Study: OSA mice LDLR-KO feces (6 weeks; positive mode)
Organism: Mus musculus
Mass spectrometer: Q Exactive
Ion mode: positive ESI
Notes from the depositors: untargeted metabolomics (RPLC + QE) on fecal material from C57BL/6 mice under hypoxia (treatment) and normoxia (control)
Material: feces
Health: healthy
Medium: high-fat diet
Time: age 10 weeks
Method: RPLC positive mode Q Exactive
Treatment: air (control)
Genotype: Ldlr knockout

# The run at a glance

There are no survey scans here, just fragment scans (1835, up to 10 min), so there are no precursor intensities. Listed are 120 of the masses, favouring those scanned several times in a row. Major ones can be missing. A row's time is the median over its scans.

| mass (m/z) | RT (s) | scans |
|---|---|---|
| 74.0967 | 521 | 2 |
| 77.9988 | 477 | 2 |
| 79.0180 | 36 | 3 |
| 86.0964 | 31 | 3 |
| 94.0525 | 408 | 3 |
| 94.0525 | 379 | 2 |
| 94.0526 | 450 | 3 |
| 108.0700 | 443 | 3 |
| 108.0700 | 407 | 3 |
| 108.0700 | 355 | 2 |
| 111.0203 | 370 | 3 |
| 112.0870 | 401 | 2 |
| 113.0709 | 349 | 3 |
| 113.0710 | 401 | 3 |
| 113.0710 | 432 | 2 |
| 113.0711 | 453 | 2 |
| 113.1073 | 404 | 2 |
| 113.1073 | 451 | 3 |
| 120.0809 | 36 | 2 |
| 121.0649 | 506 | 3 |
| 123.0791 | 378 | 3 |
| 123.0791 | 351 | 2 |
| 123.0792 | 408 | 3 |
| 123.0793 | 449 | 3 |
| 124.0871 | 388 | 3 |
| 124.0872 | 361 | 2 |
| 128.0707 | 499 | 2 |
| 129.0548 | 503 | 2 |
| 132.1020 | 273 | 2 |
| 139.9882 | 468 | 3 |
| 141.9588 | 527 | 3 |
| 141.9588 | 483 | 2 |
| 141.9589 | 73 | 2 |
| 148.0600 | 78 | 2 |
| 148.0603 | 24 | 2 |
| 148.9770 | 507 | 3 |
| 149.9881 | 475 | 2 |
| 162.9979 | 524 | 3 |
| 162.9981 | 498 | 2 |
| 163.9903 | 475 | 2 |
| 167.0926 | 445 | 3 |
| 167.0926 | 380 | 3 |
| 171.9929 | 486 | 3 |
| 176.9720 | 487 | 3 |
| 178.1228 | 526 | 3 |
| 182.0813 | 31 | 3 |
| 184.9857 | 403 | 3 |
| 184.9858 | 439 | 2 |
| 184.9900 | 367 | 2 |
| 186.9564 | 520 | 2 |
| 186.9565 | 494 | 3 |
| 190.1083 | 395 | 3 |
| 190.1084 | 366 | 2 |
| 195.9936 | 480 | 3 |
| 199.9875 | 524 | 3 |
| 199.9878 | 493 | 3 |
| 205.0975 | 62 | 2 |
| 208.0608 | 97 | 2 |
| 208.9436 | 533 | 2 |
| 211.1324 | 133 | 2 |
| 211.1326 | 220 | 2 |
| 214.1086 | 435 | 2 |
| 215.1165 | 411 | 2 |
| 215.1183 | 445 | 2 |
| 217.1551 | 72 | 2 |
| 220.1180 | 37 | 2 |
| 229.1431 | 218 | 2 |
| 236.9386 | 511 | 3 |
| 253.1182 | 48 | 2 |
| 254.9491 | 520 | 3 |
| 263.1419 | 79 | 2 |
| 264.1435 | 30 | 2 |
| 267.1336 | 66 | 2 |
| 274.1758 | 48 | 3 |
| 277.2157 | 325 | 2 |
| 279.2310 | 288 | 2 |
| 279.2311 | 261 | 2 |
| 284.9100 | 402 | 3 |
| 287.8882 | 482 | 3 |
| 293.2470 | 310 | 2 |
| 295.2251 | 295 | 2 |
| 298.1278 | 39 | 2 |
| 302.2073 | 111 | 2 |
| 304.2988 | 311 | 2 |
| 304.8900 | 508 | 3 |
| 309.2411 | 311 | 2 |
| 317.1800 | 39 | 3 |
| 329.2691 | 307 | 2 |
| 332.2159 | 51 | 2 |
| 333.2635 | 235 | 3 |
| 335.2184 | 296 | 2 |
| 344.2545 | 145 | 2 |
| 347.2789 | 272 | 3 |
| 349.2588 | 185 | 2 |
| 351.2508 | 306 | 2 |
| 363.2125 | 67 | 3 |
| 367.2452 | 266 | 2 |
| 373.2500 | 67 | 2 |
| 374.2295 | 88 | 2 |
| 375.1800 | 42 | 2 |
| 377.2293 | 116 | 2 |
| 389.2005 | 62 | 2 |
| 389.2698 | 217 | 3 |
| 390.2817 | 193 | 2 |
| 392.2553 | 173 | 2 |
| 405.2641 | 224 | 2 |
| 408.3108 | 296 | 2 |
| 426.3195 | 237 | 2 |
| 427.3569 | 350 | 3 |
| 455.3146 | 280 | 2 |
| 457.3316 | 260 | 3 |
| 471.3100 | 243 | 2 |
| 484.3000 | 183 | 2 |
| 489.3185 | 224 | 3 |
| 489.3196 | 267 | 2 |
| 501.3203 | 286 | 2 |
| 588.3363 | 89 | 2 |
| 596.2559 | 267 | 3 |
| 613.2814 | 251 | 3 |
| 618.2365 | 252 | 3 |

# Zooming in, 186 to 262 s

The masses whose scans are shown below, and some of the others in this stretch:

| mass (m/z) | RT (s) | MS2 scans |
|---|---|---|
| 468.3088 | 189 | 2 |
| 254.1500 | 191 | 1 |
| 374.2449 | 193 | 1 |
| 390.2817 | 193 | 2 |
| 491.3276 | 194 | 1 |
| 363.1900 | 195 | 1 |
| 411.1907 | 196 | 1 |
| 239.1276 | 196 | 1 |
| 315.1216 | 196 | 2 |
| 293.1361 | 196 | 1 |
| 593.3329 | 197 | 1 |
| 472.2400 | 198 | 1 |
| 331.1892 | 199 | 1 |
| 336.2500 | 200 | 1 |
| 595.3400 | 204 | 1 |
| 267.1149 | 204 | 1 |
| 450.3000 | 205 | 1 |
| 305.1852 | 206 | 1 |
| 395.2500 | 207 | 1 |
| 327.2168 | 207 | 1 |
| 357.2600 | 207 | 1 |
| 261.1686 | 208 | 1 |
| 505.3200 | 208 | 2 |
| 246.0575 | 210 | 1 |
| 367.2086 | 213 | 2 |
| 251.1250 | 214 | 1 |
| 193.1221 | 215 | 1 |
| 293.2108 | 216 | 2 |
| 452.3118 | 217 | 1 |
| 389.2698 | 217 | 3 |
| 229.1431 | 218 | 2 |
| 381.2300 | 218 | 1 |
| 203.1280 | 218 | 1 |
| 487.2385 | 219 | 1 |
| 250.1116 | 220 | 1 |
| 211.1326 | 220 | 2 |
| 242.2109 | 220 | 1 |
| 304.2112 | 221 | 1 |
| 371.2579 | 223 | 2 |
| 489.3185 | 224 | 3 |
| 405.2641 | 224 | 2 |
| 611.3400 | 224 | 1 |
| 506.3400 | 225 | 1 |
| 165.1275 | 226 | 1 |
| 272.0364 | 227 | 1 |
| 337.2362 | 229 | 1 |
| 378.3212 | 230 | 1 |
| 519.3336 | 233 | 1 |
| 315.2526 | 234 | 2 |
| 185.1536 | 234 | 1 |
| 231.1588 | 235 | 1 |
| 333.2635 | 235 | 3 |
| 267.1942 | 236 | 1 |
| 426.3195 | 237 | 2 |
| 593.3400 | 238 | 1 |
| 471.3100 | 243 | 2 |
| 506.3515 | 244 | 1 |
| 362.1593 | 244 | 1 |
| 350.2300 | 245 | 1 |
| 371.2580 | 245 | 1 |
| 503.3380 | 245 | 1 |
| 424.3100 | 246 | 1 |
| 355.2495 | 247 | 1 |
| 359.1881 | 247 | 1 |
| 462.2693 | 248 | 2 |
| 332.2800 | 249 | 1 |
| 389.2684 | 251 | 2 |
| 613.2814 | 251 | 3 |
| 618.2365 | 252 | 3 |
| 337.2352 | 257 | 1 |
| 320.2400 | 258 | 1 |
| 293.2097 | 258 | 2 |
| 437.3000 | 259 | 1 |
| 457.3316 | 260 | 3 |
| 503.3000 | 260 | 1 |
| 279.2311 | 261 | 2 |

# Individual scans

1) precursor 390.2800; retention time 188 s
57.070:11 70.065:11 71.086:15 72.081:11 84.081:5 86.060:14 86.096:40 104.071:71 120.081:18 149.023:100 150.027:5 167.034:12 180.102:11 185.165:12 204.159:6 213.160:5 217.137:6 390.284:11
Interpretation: Fragments with one fitting formula: 120.081 C8H10N+, 104.071 C4H10NO2+, 86.096 C5H12N+, 86.060 C4H8NO+, 84.081 C5H10N+, 72.081 C4H10N+, 71.086 C5H11+, 70.065 C4H8N+, 57.070 C4H9+. Possible markers: 120.081 (phenylalanine immonium), 86.096 (leucine or isoleucine immonium).

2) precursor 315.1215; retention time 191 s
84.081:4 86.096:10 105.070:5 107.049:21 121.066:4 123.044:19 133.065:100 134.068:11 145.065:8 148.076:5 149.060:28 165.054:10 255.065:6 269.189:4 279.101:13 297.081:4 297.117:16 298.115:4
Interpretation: Ion C18H19O5+, likely [M+H]+ of C18H18O5; structure open. Likely class: Furanoid lignans.
Candidates for C18H18O5 [M+H]+, with the chance of each:
- 5-Hydroxyenterolactone, O=C1OCC(Cc2cccc(O)c2)C1Cc1cc(O)cc(O)c1 (0.26)
- 4'-Hydroxyenterolactone, O=C1OCC(Cc2ccc(O)c(O)c2)C1Cc1cccc(O)c1 (0.10)
- 4-Hydroxyenterolactone, O=C1OCC(Cc2cccc(O)c2)C1Cc1ccc(O)c(O)c1 (0.08)
- 6'-Hydroxyenterolactone, O=C1OCC(Cc2cc(O)ccc2O)C1Cc1cccc(O)c1 (0.04)
- 6-Hydroxyenterolactone, O=C1OCC(Cc2cccc(O)c2)C1Cc1cc(O)ccc1O (0.04)
- other (0.48)
Fragment ions:
- 279.101 C18H15O3+ (loss of 2 H2O)
- 255.065 C15H11O4+ (loss of C3H8O)
- 165.054 C9H9O3+ (loss of C9H10O2)
- 149.060 C9H9O2+ (loss of C9H10O3)
- 145.065 C10H9O+ (loss of C8H10O4)
- 133.065 C9H9O+ (loss of C9H10O4)
- 123.044 C7H7O2+ (loss of C11H12O3)
- 107.049 C7H7O+
- 105.070 C8H9+

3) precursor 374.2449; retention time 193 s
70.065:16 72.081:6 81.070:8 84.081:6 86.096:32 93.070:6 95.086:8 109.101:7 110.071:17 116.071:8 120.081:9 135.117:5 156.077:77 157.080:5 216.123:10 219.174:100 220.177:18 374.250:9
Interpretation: Ion C21H32N3O3+, likely [M+H]+ of C21H31N3O3; structure open. Likely class: Carboxylic acids and derivatives.
Candidates for C21H31N3O3 [M+H]+, with the chance of each:
- CC(C)(C)c1cc(CNC(Cc2cnc[nH]2)C(=O)O)cc(C(C)(C)C)c1O (in silico) (0.20)
- other (0.80)
Fragment ions:
- 219.174 C15H23O+ (loss of C6H9N3O2)
- 156.077 C6H10N3O2+
- 135.117 C10H15+
- 120.081 C8H10N+
- 116.071 C5H10NO2+
- 110.071 C5H8N3+
- 109.101 C8H13+
- 95.086 C7H11+
- 93.070 C7H9+
- 86.096 C5H12N+
- 84.081 C5H10N+
- 81.070 C6H9+
- 72.081 C4H10N+
- 70.065 C4H8N+

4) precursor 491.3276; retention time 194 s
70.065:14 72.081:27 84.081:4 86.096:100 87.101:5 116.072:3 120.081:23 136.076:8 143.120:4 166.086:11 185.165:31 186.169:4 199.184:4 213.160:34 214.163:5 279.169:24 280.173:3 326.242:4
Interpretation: [M+H]+ of C26H42N4O5; a weak lead is CC(C)CC(N)C(=O)NC(CC(C)C)C(=O)NC(C(=O)NC(Cc1ccccc1)C(=O)O)C(C)C or something close to it. Likely class: Polypeptides.
Fragment ions:
- 326.242 C17H32N3O3+ (loss of C9H11NO2)
- 279.169 C15H23N2O3+
- 213.160 C11H21N2O2+
- 185.165 C10H21N2O+
- 166.086 C9H12NO2+
- 136.076 C8H10NO+
- 120.081 C8H10N+
- 86.096 C5H12N+
- 84.081 C5H10N+
- 72.081 C4H10N+
- 70.065 C4H8N+

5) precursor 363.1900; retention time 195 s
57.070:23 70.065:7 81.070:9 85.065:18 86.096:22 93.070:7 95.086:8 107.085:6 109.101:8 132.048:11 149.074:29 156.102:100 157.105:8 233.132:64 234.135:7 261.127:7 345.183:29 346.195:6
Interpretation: Ranked ion formulas (unconfirmed): C19H27N2O5+, score 0.63. Top candidate: [M+H]+ of C19H26N2O5. Assuming C19H27N2O5+: fragment formulas: 345.183 C19H25N2O4+, 233.132 C18H17+, 156.102 C8H14NO2+, 109.101 C8H13+, 107.085 C8H11+, 95.086 C7H11+, 93.070 C7H9+, 86.096 C5H12N+, 85.065 C5H9O+, 81.070 C6H9+, 70.065 C4H8N+, 57.070 C4H9+.

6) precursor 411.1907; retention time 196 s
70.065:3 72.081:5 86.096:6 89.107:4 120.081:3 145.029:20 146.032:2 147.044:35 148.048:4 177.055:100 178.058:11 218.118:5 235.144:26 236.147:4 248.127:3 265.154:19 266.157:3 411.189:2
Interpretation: Likely COc1cc(C=CC(=O)NCCCCNC(=O)C=Cc2ccc(O)cc2)ccc1O (C23H26N2O5, [M+H]+). Likely class: Cinnamic acids and derivatives.
Candidates for C23H26N2O5 [M+H]+, with the chance of each:
- COc1cc(C=CC(=O)NCCCCNC(=O)C=Cc2ccc(O)cc2)ccc1O (0.72)
- Coumaroyl feruloylputrescine, COc1cc(C=CC(=O)N(CCCCN)C(=O)C=Cc2ccc(O)cc2)ccc1O (0.04)
- other (0.24)
Fragment ions:
- 411.189 C23H27N2O5+ (precursor)
- 265.154 C14H21N2O3+ (loss of C9H6O2)
- 235.144 C13H19N2O2+ (piece *NCCCCNC(=O)C=Cc1ccc(O)cc1)
- 218.118 C13H16NO2+ (piece *CCCCNC(=O)C=Cc1ccc(O)cc1)
- 177.055 C10H9O3+ feruloyl acylium
- 147.044 C9H7O2+ coumaroyl acylium
- 145.029 C9H5O2+
- 86.096 C5H12N+
- 72.081 C4H10N+

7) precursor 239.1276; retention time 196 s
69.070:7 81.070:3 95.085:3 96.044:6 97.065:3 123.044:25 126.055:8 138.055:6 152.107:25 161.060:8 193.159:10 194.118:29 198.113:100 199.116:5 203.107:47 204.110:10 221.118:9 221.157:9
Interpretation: Best ion formula, uncertain: C13H19O4+. Some main peaks are unassigned, so the spectrum may be mixed.

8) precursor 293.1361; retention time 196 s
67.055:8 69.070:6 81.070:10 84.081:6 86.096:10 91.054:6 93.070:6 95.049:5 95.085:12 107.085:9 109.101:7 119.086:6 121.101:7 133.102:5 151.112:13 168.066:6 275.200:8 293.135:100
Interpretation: Fragments with one fitting formula: 133.102 C10H13+, 121.101 C9H13+, 119.086 C9H11+, 109.101 C8H13+, 107.085 C8H11+, 95.085 C7H11+, 93.070 C7H9+, 91.054 C7H7+, 86.096 C5H12N+, 84.081 C5H10N+, 81.070 C6H9+, 69.070 C5H9+, 67.055 C5H7+. Possible markers: 91.054 (benzyl or tropylium), 86.096 (leucine or isoleucine immonium), 84.081 (lysine or pipecolate immonium).

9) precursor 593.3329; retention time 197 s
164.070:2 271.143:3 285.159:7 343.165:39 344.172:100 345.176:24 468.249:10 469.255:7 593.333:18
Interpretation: Ion C33H45N4O6+, likely [M+H]+ of C33H44N4O6; structure open. Likely class: Tetrapyrroles and derivatives.
Candidates for C33H44N4O6 [M+H]+, with the chance of each:
- CCC1=C(C)C(Cc2[nH]c(C=C3N=C(CC4NC(=O)C(C)C4CC)C(C)=C3CCC(=O)O)c(CCC(=O)O)c2C)NC1=O (in silico) (0.16)
- other (0.84)
Fragment ions:
- 593.333 C33H45N4O6+ (precursor)
- 469.255 C28H37O6+ (loss of C5H8N4)
- 468.249 C26H34N3O5+ (loss of C7H11NO)
- 343.165 C19H23N2O4+
- 285.159 C17H21N2O2+

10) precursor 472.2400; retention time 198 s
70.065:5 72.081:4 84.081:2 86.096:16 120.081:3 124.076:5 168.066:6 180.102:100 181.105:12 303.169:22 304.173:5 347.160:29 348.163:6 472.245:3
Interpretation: Fragments with one fitting formula: 86.096 C5H12N+, 70.065 C4H8N+. Possible markers: 86.096 (leucine or isoleucine immonium).

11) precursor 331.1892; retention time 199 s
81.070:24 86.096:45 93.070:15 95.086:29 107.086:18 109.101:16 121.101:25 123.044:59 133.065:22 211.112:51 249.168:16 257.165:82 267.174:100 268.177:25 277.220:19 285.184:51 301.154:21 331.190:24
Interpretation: Precursor loses CH2O2 to 285.184, CH2O2 + H2O to 267.174. Fragments with one fitting formula: 121.101 C9H13+, 109.101 C8H13+, 107.086 C8H11+, 95.086 C7H11+, 93.070 C7H9+, 86.096 C5H12N+, 81.070 C6H9+. Possible markers: 86.096 (leucine or isoleucine immonium).

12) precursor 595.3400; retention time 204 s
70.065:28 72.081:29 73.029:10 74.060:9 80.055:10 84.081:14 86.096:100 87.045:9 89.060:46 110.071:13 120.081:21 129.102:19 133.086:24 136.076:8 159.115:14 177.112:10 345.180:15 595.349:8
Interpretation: Fragments with one fitting formula: 120.081 C8H10N+, 89.060 C4H9O2+, 87.045 C4H7O2+, 86.096 C5H12N+, 84.081 C5H10N+, 74.060 C3H8NO+, 73.029 C3H5O2+, 72.081 C4H10N+, 70.065 C4H8N+. Possible markers: 120.081 (phenylalanine immonium), 89.060 (polyethylene glycol unit), 86.096 (leucine or isoleucine immonium).

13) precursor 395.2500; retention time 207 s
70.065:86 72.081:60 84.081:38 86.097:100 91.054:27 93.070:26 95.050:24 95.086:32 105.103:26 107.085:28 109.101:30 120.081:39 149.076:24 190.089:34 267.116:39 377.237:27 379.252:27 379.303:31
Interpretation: Fragments with one fitting formula: 120.081 C8H10N+, 109.101 C8H13+, 107.085 C8H11+, 105.103 C4H13N2O+, 95.086 C7H11+, 93.070 C7H9+, 91.054 C7H7+, 86.097 C5H12N+, 84.081 C5H10N+, 72.081 C4H10N+, 70.065 C4H8N+. Possible markers: 120.081 (phenylalanine immonium), 91.054 (benzyl or tropylium), 86.097 (leucine or isoleucine immonium).

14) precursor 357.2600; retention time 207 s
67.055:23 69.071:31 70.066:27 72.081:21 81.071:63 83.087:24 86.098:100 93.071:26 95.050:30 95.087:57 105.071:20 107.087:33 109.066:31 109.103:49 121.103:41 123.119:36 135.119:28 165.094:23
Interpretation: Fragments with one fitting formula: 109.103 C8H13+, 107.087 C8H11+, 95.087 C7H11+, 95.050 C6H7O+, 93.071 C7H9+, 86.098 C5H12N+, 83.087 C6H11+, 81.071 C6H9+, 72.081 C4H10N+, 70.066 C4H8N+, 69.071 C5H9+, 67.055 C5H7+. Possible markers: 86.098 (leucine or isoleucine immonium), 70.066 (proline immonium).

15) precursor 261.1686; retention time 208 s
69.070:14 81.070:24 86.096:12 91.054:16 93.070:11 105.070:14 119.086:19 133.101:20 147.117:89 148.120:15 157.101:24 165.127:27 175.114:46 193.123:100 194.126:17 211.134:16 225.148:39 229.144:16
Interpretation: Precursor loses CH4O to 229.144, 2 H2O to 225.148. Fragments with one fitting formula: 157.101 C12H13+, 147.117 C11H15+, 133.101 C10H13+, 119.086 C9H11+, 105.070 C8H9+, 93.070 C7H9+, 91.054 C7H7+, 86.096 C5H12N+, 81.070 C6H9+, 69.070 C5H9+. Possible markers: 91.054 (benzyl or tropylium).

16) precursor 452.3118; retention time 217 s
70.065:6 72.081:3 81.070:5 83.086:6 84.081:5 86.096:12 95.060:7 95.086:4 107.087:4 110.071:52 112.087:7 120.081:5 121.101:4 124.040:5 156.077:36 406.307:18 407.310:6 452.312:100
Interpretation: Ion C24H42N3O5+, likely [M+H]+ of C24H41N3O5; structure open. Likely class: Carboxylic acids and derivatives. This scan alone may not settle the call.
Candidates for C24H41N3O5 [M+H]+, with the chance of each:
- O=C(O)CCCCCCCCCCCCCCCCC(=O)NC(Cc1cnc[nH]1)C(=O)O (in silico) (0.11)
- O=C(CCCCCCCC1OC1CCCCCCCCO)NC(Cc1cnc[nH]1)C(=O)O (in silico) (0.04)
- other (0.85)
Fragment ions:
- 452.312 C24H42N3O5+ (precursor)
- 406.307 C23H40N3O3+ (loss of CH2O2)
- 156.077 C6H10N3O2+
- 124.040 C6H6NO2+
- 121.101 C9H13+
- 120.081 C8H10N+
- 112.087 C5H10N3+
- 110.071 C5H8N3+
- 107.087 C8H11+
- 95.086 C7H11+
- 95.060 C5H7N2+
- 86.096 C5H12N+
- 84.081 C5H10N+
- 83.086 C6H11+
- 81.070 C6H9+
- 72.081 C4H10N+
- 70.065 C4H8N+

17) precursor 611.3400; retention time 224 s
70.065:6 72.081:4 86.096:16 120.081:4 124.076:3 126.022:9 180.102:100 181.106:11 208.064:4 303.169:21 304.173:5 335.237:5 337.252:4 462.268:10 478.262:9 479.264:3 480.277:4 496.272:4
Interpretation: Fragments with one fitting formula: 86.096 C5H12N+, 70.065 C4H8N+. Possible markers: 86.096 (leucine or isoleucine immonium).

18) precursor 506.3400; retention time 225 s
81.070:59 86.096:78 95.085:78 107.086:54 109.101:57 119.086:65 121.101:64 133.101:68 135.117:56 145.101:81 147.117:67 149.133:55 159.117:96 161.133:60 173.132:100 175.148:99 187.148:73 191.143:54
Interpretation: Fragments with one fitting formula: 161.133 C12H17+, 159.117 C12H15+, 149.133 C11H17+, 147.117 C11H15+, 145.101 C11H13+, 135.117 C10H15+, 133.101 C10H13+, 121.101 C9H13+, 119.086 C9H11+, 109.101 C8H13+, 107.086 C8H11+, 95.085 C7H11+, 86.096 C5H12N+, 81.070 C6H9+. Possible markers: 86.096 (leucine or isoleucine immonium).

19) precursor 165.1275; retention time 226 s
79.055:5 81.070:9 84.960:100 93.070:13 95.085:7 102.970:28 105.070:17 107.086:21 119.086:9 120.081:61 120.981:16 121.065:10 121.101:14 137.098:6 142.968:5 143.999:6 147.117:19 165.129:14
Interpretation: Precursor loses H2O to 147.117. Fragments with one fitting formula: 147.117 C11H15+, 121.101 C9H13+, 120.081 C8H10N+, 119.086 C9H11+, 107.086 C8H11+, 105.070 C8H9+, 95.085 C7H11+, 93.070 C7H9+, 81.070 C6H9+, 79.055 C6H7+. Possible markers: 120.081 (phenylalanine immonium).

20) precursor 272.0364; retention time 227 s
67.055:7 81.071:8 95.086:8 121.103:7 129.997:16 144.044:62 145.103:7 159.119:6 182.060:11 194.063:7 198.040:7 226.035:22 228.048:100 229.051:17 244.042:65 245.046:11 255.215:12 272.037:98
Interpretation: Precursor loses CO to 244.042, CO2 to 228.048. Fragments with one fitting formula: 81.071 C6H9+, 67.055 C5H7+.

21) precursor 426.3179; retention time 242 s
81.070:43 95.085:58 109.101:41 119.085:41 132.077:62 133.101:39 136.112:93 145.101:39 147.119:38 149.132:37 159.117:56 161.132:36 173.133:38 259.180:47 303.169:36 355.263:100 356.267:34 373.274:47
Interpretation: Composition C24H44NO5+; not identified further. Likely class: Steroids and steroid derivatives. This scan alone may not settle the call.
Fragment ions:
- 373.274 C24H37O3+ (loss of 2 H2O + NH3)
- 355.263 C24H35O2+
- 173.133 C13H17+
- 161.132 C12H17+
- 159.117 C12H15+
- 149.132 C11H17+
- 145.101 C11H13+
- 133.101 C10H13+
- 119.085 C9H11+
- 109.101 C8H13+
- 95.085 C7H11+
- 81.070 C6H9+

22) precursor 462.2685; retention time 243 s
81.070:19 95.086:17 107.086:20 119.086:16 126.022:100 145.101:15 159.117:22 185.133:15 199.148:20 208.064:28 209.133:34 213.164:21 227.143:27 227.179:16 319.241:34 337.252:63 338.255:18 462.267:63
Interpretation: Best ion formula, uncertain: C26H40NO4S+.
Fragment ions:
- 462.267 C26H40NO4S+ (precursor)
- 337.252 C24H33O+ (loss of C2H7NO3S)
- 319.241 C24H31+
- 227.179 C17H23+
- 227.143 C16H19O+
- 213.164 C16H21+
- 209.133 C16H17+
- 208.064 C7H14NO4S+
- 199.148 C15H19+
- 185.133 C14H17+
- 159.117 C12H15+
- 145.101 C11H13+
- 126.022 C2H8NO3S+
- 119.086 C9H11+
- 107.086 C8H11+
- 95.086 C7H11+
- 81.070 C6H9+

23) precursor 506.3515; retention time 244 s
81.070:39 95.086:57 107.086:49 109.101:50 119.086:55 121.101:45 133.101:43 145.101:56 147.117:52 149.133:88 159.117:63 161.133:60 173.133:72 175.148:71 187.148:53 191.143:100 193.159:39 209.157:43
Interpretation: Fragments with one fitting formula: 173.133 C13H17+, 161.133 C12H17+, 159.117 C12H15+, 149.133 C11H17+, 147.117 C11H15+, 145.101 C11H13+, 133.101 C10H13+, 121.101 C9H13+, 119.086 C9H11+, 109.101 C8H13+, 107.086 C8H11+, 95.086 C7H11+, 81.070 C6H9+. Ranked ion formulas (unconfirmed): C29H48NO6+, score 0.17.

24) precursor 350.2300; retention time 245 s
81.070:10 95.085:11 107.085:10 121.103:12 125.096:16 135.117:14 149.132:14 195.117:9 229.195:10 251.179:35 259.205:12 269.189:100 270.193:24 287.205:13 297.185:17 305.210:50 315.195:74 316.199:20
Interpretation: [M+NH4]+ of C20H28O4; a weak lead is CC(C)(O)c1ccc2c(c1)C(O)CC1C(C)(C(=O)O)CCCC21C or something close to it.
Candidates for C20H28O4 [M+NH4]+, with the chance of each:
- CC(C)(O)c1ccc2c(c1)C(O)CC1C(C)(C(=O)O)CCCC21C (0.27)
- CC(CO)c1ccc2c(c1)C(O)CC1C(C)(C(=O)O)CCCC21C (0.12)
- 1beta,7beta-Dihydroxydehydroabietic acid, CC(C)c1ccc2c(c1)C(O)CC1C(C)(C(=O)O)CCC(O)C21C (0.05)
- CC(C)(O)c1ccc2c(c1)CCC1C(C)(C(=O)O)CCC(O)C21C (0.03)
- CC(O)(CO)c1ccc2c(c1)CCC1C(C)(C(=O)O)CCCC21C (0.03)
- other (0.50)
Fragment ions:
- 315.195 C20H27O3+ (loss of H2O + NH3)
- 305.210 C19H29O3+ (loss of CH3NO)
- 297.185 C20H25O2+ (loss of 2 H2O + NH3)
- 269.189 C19H25O+
- 259.205 C18H27O+ (loss of C2H5NO3)
- 251.179 C19H23+
- 229.195 C17H25+ (loss of C3H7NO4)
- 149.132 C11H17+
- 135.117 C10H15+
- 125.096 C8H13O+
- 107.085 C8H11+
- 95.085 C7H11+
- 81.070 C6H9+

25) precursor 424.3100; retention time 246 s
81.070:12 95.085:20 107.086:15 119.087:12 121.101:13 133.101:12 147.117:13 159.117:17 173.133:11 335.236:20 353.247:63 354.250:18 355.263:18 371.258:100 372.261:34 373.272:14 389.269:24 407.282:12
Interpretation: [M+NH4]+ of C24H38O5; probably 3-alpha-7-beta-12-keto, CC(CCC(=O)O)C1CCC2C3C(O)CC4CC(O)CCC4(C)C3CC(=O)C12C or a near isomer. Likely class: Steroids and steroid derivatives.
Candidates for C24H38O5 [M+NH4]+, with the chance of each:
- 3-alpha-7-beta-12-keto, CC(CCC(=O)O)C1CCC2C3C(O)CC4CC(O)CCC4(C)C3CC(=O)C12C (0.45)
- CC(CCC(=O)O)C1CCC2C3C(=O)C(O)C4CC(O)CCC4(C)C3CCC12C (0.05)
- 3alpha,12beta-Dihydroxy-11-oxo-5beta-cholan-24-oic Acid, CC(CCC(=O)O)C1CCC2C3CCC4CC(O)CCC4(C)C3C(=O)C(O)C12C (0.04)
- CC(CCC(=O)O)C1CCC2C3OC(=O)CC4CC(O)CCC4(C)C3CCC12C (0.03)
- CC(CCC(=O)O)C1CC(=O)C2C3CCC4CC(O)CCC4(C)C3CC(O)C12C (0.03)
- other (0.40)
Fragment ions:
- 407.282 C24H39O5+ (loss of NH3)
- 389.269 C24H37O4+ (loss of H2O + NH3)
- 371.258 C24H35O3+ (loss of 2 H2O + NH3)
- 353.247 C24H33O2+
- 335.236 C24H31O+
- 173.133 C13H17+
- 159.117 C12H15+
- 147.117 C11H15+
- 133.101 C10H13+
- 121.101 C9H13+
- 119.087 C9H11+
- 107.086 C8H11+
- 95.085 C7H11+
- 81.070 C6H9+

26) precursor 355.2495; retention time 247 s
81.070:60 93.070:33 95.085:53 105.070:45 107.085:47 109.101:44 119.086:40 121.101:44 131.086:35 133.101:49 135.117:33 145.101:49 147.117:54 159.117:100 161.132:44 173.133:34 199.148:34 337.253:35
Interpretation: Fragments with one fitting formula: 147.117 C11H15+, 145.101 C11H13+, 135.117 C10H15+, 133.101 C10H13+, 131.086 C10H11+, 121.101 C9H13+, 119.086 C9H11+, 109.101 C8H13+, 107.085 C8H11+, 105.070 C8H9+, 95.085 C7H11+, 93.070 C7H9+, 81.070 C6H9+. Ranked ion formulas (unconfirmed): C21H31N4O+, score 0.11.

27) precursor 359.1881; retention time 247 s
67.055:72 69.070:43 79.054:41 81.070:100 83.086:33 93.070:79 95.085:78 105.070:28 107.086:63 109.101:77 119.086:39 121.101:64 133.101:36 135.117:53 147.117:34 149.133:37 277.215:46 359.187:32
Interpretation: Fragments with one fitting formula: 149.133 C11H17+, 147.117 C11H15+, 135.117 C10H15+, 133.101 C10H13+, 121.101 C9H13+, 119.086 C9H11+, 109.101 C8H13+, 107.086 C8H11+, 105.070 C8H9+, 95.085 C7H11+, 93.070 C7H9+, 83.086 C6H11+, 81.070 C6H9+, 79.054 C6H7+, 69.070 C5H9+, 67.055 C5H7+.

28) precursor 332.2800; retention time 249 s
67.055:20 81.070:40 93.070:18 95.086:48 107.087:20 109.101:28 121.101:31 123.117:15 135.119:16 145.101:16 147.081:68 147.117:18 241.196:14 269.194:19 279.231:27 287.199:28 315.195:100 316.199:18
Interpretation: Best ion formula, uncertain: C18H38NO4+.
Fragment ions:
- 279.231 C18H31O2+ (loss of 2 H2O + NH3)
- 147.117 C11H15+
- 147.081 C10H11O+
- 145.101 C11H13+
- 123.117 C9H15+
- 121.101 C9H13+
- 109.101 C8H13+
- 107.087 C8H11+
- 95.086 C7H11+
- 93.070 C7H9+
- 81.070 C6H9+
- 67.055 C5H7+

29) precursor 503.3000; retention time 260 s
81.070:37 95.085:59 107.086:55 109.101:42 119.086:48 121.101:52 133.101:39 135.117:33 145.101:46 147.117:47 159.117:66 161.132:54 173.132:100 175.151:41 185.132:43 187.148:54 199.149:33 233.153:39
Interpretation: Fragments with one fitting formula: 161.132 C12H17+, 159.117 C12H15+, 147.117 C11H15+, 145.101 C11H13+, 135.117 C10H15+, 133.101 C10H13+, 121.101 C9H13+, 119.086 C9H11+, 109.101 C8H13+, 107.086 C8H11+, 95.085 C7H11+, 81.070 C6H9+. Ranked ion formulas (unconfirmed): C29H43O7+, score 0.42.

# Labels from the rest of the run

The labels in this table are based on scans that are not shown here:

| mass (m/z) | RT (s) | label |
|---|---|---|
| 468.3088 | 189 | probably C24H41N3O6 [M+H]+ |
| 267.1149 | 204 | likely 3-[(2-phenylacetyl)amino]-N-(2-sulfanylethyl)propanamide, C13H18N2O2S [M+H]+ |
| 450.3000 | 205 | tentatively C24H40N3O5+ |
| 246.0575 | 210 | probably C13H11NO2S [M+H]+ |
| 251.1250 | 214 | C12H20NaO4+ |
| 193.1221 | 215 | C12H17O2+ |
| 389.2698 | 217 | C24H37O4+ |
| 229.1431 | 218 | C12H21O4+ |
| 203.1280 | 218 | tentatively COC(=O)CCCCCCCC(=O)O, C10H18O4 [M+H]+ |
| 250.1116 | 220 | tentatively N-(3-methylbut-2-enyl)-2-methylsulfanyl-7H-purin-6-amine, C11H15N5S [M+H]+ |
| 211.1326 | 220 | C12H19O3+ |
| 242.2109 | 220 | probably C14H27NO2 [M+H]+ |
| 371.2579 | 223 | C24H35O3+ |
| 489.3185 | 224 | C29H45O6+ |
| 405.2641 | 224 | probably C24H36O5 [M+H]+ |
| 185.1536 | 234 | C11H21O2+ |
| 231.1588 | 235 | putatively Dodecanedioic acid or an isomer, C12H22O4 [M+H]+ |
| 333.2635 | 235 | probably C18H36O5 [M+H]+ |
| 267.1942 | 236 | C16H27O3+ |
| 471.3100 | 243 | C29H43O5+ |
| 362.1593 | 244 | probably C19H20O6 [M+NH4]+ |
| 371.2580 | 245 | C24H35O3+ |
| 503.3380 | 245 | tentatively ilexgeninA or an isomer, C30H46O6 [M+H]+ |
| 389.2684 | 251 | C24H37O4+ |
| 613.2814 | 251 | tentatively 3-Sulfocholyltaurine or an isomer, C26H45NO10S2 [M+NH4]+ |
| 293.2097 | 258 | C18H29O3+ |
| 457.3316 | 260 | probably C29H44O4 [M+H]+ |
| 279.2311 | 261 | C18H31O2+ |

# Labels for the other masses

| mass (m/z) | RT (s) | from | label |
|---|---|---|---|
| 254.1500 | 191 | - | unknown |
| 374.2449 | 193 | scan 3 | probably C21H31N3O3 [M+H]+ |
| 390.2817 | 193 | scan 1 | unknown |
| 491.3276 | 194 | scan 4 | tentatively CC(C)CC(N)C(=O)NC(CC(C)C)C(=O)NC(C(=O)NC(Cc1ccccc1)C(=O)O)C(C)C or an isomer, C26H42N4O5 [M+H]+ |
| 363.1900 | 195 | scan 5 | unknown |
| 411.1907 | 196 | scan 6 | likely COc1cc(C=CC(=O)NCCCCNC(=O)C=Cc2ccc(O)cc2)ccc1O, C23H26N2O5 [M+H]+ |
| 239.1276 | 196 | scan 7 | tentatively C13H19O4+ (the spectrum may be mixed) |
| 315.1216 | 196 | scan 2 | probably C18H18O5 [M+H]+ |
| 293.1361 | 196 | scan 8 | unknown |
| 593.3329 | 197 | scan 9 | probably C33H44N4O6 [M+H]+ |
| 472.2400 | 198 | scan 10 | unknown |
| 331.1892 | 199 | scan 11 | unknown |
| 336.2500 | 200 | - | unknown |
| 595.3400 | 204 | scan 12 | unknown |
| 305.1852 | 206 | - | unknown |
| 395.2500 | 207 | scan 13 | unknown |
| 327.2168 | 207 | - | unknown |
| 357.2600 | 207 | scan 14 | unknown |
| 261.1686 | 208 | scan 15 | unknown |
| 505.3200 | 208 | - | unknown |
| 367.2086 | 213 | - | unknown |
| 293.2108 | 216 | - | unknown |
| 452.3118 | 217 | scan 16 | probably C24H41N3O5 [M+H]+ |
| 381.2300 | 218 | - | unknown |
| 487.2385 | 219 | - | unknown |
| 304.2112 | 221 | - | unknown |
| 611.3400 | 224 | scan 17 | unknown |
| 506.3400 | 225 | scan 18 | unknown |
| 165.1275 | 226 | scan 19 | unknown |
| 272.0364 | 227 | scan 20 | unknown |
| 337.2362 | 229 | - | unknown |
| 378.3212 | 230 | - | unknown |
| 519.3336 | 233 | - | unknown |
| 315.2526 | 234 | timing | probably [M+H-H2O]+ of the molecule that gives 333.2635 (C18H36O5) |
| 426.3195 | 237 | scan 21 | probably C24H44NO5+ |
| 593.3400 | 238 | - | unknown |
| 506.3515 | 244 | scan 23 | unknown |
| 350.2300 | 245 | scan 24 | tentatively CC(C)(O)c1ccc2c(c1)C(O)CC1C(C)(C(=O)O)CCCC21C or an isomer, C20H28O4 [M+NH4]+ |
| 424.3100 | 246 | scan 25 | likely 3-alpha-7-beta-12-keto or an isomer, C24H38O5 [M+NH4]+ |
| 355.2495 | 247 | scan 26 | unknown |
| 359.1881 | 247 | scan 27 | unknown |
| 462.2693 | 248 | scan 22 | tentatively C26H40NO4S+ |
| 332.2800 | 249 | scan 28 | tentatively C18H38NO4+ |
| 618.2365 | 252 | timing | probably [M+Na]+ of the molecule that gives 613.2814 (tentatively 3-Sulfocholyltaurine or an isomer) |
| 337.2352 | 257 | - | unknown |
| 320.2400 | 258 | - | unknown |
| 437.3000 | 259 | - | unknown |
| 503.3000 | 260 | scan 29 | unknown |

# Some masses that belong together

- At 235 s, 2 masses probably come from one molecule, C18H36O5: 333.2635 [M+H]+ and 315.2526 [M+H-H2O]+.
- At 251 s, 2 masses probably come from one molecule, tentatively 3-Sulfocholyltaurine or an isomer (C26H45NO10S2): 613.2814 [M+NH4]+ and 618.2365 [M+Na]+.